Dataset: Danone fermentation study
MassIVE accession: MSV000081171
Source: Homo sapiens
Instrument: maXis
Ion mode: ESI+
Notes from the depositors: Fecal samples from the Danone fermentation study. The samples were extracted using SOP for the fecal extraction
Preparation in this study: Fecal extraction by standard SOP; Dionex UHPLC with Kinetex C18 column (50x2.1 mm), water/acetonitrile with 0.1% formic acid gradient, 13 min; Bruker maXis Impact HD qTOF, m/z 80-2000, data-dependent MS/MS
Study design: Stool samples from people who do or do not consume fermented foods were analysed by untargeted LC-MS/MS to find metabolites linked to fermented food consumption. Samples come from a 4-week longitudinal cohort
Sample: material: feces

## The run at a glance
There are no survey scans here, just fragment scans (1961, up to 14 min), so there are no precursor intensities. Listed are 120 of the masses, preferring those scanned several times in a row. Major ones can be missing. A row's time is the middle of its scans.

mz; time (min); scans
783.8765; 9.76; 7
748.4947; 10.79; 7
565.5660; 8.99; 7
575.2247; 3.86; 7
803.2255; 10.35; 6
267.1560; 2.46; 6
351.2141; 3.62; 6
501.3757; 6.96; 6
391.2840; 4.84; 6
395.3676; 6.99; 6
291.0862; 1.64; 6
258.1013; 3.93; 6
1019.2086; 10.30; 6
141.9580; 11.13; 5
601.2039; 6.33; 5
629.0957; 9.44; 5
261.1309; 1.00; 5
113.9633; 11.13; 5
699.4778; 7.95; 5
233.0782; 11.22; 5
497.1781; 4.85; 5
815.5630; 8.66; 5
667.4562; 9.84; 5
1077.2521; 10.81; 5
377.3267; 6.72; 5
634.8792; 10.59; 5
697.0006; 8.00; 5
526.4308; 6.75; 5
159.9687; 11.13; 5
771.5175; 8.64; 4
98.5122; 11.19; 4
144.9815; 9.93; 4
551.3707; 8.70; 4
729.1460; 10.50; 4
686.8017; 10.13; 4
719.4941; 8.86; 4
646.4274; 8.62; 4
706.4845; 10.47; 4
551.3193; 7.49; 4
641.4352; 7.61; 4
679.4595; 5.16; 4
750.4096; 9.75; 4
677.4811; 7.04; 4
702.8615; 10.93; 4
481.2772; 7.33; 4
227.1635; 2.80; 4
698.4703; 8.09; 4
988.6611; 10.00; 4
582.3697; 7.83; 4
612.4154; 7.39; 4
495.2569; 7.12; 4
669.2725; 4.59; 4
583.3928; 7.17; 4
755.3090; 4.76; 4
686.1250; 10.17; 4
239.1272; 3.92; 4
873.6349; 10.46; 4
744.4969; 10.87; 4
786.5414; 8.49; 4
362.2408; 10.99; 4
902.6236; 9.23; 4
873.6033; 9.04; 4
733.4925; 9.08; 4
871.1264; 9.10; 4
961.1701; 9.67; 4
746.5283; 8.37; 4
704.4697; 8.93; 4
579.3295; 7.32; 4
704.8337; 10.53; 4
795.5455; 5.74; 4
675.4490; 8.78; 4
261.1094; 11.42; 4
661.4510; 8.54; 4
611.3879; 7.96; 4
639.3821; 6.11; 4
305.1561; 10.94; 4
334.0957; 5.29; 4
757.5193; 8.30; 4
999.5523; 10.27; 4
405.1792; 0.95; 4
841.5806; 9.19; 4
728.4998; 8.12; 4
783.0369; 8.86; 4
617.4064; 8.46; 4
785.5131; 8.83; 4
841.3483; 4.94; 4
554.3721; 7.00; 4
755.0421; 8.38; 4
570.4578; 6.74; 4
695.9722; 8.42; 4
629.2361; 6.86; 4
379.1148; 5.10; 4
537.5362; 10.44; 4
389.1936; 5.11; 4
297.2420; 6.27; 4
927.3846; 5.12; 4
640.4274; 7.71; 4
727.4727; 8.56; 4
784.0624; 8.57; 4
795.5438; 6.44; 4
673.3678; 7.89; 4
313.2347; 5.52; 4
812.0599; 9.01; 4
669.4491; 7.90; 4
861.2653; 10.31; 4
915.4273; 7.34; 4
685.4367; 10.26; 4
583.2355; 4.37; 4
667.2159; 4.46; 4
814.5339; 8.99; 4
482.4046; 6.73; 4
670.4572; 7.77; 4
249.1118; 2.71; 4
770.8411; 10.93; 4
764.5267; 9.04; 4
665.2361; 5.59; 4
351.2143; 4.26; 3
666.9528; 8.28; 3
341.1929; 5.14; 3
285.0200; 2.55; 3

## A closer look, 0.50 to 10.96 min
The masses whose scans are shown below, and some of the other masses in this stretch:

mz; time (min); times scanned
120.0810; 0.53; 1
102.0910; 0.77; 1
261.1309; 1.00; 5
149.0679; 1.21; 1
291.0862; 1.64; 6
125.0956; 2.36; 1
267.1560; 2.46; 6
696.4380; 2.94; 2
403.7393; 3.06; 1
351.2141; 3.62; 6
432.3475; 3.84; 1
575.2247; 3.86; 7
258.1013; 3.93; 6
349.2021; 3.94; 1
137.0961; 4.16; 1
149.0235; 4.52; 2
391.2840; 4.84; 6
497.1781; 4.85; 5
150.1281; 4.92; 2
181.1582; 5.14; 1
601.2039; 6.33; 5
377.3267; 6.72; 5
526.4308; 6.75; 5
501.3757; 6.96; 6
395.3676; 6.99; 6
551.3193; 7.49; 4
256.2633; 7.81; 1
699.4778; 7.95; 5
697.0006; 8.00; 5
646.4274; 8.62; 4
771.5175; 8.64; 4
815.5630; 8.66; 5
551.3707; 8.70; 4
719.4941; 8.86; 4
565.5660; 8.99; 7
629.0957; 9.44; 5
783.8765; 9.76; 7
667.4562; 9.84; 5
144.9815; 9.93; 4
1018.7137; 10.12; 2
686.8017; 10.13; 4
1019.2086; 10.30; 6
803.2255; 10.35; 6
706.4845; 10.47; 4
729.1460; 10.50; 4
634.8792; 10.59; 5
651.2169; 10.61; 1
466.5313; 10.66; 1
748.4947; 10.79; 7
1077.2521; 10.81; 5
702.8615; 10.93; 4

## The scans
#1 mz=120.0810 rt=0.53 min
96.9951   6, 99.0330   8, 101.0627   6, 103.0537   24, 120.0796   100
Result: Composition C8H10N+; not identified further. (p = 1.00).
Assigned peaks: m/z 120.0796 C8H10N+ (precursor); m/z 103.0537 C8H7+ (NH3 lost)

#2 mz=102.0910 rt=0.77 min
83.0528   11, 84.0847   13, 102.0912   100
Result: Tentative composition C5H12NO+. Possibly formed in the source.

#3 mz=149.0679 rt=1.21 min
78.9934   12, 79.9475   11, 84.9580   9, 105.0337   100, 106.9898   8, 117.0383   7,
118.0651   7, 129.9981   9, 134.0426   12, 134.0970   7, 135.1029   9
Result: Unassigned.

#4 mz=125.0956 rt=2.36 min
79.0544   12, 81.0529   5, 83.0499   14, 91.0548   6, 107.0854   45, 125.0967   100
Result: Ion C8H13O+, likely [M+H]+ of C8H12O; structure open. (p = 0.90).
Assigned peaks: m/z 125.0967 C8H13O+ (precursor); m/z 107.0854 C8H11+ (H2O lost); m/z 91.0548 C7H7+; m/z 83.0499 C5H7O+ (C3H6 lost); m/z 79.0544 C6H7+ (C2H6O lost)

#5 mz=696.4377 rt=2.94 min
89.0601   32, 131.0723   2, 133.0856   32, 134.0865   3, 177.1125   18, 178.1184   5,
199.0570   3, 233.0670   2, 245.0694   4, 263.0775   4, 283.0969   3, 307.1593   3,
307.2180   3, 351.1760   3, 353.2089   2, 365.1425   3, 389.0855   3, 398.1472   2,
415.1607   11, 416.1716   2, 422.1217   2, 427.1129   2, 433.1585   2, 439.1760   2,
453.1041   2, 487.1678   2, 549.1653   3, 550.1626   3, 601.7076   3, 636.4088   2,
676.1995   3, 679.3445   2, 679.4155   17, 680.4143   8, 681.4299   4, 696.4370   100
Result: Best structure, with high confidence: HO-PEG15-OH, OCCOCCOCCOCCOCCOCCOCCOCCOCCOCCOCCOCCOCCOCCOCCO (C30H62O16, [M+NH4]+). (p = 0.95). Likely class: Organooxygen compounds.
Assigned peaks: m/z 696.4370 C30H66NO16+ (precursor); m/z 365.1425 C15H25O10+; m/z 353.2089 C23H29O3+; m/z 283.0969 C17H15O4+; m/z 263.0775 C13H13NO5+•; m/z 177.1125 C8H17O4+ from *CCOCCOCCOCCO; m/z 133.0856 C6H13O3+ from *CCOCCOCCO; m/z 89.0601 C4H9O2+ from *CCOCCO
Structure candidates for C30H62O16 [M+NH4]+, most likely first: HO-PEG15-OH, OCCOCCOCCOCCOCCOCCOCCOCCOCCOCCOCCOCCOCCOCCOCCO, p=0.95; other, p=0.05

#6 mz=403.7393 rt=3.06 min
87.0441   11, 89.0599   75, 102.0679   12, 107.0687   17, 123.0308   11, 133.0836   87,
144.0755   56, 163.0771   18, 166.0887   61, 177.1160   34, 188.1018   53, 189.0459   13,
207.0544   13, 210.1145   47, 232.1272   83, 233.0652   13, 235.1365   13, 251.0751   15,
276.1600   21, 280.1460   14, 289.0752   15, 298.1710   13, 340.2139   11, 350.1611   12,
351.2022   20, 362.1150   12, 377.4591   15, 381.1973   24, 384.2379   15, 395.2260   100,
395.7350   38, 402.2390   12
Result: Small ions: 89.0599 C4H9O2+, 87.0441 C4H7O2+.

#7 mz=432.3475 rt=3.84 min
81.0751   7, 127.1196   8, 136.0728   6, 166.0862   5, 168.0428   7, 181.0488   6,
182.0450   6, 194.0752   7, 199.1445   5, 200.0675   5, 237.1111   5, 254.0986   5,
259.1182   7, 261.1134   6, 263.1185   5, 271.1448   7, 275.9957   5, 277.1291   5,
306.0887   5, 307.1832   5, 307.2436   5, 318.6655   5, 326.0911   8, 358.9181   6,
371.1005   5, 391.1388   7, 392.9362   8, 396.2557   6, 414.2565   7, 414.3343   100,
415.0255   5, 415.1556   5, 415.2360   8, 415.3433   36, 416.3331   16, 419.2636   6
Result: Composition C27H46NO3+; not identified further. (p = 0.95).
Assigned peaks: m/z 415.3433 C27H45NO2+•; m/z 414.3343 C27H44NO2+ (H2O lost); m/z 166.0862 C9H12NO2+

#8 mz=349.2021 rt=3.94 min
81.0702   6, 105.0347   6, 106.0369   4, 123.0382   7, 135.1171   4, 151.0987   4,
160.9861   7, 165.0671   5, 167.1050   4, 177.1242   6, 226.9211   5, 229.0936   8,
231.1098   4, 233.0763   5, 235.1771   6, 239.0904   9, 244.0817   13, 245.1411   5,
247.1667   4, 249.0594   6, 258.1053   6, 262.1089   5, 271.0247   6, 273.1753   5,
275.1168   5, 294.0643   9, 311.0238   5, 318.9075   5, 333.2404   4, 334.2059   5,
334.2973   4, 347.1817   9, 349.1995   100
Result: Tentative composition C20H29O5+. This scan alone may not settle the call.

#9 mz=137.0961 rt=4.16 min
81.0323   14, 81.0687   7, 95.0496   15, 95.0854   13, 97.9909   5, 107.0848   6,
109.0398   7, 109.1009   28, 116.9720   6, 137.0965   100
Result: Composition C9H13O+; not identified further. (p = 1.00).
Assigned peaks: m/z 137.0965 C9H13O+ (precursor); m/z 109.1009 C8H13+ (CO lost); m/z 107.0848 C8H11+ (CH2O lost); m/z 95.0854 C7H11+ (C2H2O lost); m/z 95.0496 C6H7O+ (C3H6 lost)

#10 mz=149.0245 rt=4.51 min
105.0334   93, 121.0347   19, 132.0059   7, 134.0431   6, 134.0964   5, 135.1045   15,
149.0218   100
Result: Precursor loses CO2 to 105.0334.

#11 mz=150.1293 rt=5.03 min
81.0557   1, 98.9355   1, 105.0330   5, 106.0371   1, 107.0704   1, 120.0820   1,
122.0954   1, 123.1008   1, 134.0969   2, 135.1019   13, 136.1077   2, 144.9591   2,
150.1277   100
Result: Small ions: 134.0969 C9H12N+.

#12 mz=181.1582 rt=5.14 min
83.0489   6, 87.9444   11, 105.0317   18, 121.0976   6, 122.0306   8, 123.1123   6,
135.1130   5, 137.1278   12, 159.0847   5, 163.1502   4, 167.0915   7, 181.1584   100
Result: Tentative composition C12H21O+.

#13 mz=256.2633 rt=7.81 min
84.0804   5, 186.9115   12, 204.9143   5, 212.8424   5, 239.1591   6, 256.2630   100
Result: Tentative composition C16H34NO+. This scan alone may not settle the call.

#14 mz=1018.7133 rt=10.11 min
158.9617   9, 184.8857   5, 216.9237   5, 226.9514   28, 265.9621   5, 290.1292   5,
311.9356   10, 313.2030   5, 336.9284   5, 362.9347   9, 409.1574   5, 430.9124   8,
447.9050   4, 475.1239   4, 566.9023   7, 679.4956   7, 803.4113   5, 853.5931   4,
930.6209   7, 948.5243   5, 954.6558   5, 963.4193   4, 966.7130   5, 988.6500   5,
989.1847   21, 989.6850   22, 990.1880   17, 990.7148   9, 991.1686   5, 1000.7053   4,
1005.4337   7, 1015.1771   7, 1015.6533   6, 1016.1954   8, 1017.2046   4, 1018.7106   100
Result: Precursor loses H2O to 1000.7053, CO to 990.7148.

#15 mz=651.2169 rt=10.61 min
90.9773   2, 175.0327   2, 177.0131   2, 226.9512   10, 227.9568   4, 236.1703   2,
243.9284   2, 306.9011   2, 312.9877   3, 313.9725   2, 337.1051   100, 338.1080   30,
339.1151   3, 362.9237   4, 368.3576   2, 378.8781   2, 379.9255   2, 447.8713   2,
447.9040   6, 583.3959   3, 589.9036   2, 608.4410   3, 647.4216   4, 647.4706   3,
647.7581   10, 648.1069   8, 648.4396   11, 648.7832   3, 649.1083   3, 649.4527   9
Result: Composition C36H36NaO10+; not identified further. (p = 0.95)

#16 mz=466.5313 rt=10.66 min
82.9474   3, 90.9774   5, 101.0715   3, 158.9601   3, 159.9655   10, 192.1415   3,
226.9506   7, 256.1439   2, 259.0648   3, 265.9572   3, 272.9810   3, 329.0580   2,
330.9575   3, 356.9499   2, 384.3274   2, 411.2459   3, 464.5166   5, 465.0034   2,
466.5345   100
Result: Reads as inorganic or metal-containing ion. (p = 0.65)

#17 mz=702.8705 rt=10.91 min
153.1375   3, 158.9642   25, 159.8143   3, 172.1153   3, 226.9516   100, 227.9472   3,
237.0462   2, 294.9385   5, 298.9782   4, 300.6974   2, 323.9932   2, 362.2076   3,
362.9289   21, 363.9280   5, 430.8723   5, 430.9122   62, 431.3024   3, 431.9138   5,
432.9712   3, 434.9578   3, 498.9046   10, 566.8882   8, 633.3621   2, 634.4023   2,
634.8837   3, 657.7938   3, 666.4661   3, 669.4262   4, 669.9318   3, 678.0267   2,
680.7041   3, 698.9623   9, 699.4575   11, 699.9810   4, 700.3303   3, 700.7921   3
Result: Reads as salt cluster ion (C10H6O16F6Na9+). (p = 0.91)

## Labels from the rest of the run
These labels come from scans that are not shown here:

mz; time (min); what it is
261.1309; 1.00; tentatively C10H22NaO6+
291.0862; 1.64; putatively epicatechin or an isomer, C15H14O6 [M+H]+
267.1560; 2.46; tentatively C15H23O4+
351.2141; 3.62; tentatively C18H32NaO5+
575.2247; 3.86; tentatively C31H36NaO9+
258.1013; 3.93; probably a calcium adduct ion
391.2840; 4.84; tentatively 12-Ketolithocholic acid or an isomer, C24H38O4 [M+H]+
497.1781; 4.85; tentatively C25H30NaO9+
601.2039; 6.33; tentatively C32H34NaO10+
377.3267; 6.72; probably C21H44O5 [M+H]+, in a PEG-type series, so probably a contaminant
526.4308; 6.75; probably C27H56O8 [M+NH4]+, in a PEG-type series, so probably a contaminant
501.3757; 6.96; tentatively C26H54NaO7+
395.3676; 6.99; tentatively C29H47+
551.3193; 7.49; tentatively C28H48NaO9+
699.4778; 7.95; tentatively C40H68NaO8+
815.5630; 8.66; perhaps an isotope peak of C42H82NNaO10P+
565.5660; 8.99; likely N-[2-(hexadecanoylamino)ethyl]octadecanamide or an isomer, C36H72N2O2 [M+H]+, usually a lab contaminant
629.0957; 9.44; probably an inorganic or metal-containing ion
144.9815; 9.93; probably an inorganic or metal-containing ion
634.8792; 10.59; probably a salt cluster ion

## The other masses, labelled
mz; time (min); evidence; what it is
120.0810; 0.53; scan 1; C8H10N+
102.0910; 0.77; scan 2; tentatively C5H12NO+
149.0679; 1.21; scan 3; unassigned
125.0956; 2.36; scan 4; probably C8H12O [M+H]+
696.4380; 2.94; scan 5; HO-PEG15-OH, C30H62O16 [M+NH4]+, usually a lab contaminant
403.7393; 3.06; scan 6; unassigned
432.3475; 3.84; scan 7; C27H46NO3+
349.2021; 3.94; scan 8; tentatively C20H29O5+
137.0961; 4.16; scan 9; C9H13O+
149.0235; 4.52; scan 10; unassigned
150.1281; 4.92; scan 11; unassigned
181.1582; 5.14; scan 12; tentatively C12H21O+
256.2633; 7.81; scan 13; tentatively C16H34NO+
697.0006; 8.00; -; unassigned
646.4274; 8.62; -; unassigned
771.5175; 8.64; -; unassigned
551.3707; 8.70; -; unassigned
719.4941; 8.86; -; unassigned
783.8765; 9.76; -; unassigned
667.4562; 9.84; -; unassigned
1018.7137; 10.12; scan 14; unassigned
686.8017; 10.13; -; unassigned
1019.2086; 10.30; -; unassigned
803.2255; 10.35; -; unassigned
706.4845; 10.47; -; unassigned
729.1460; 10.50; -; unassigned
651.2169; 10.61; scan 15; C36H36NaO10+
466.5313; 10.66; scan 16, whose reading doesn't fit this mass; unassigned
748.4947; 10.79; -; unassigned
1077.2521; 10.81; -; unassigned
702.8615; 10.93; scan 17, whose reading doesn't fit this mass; unassigned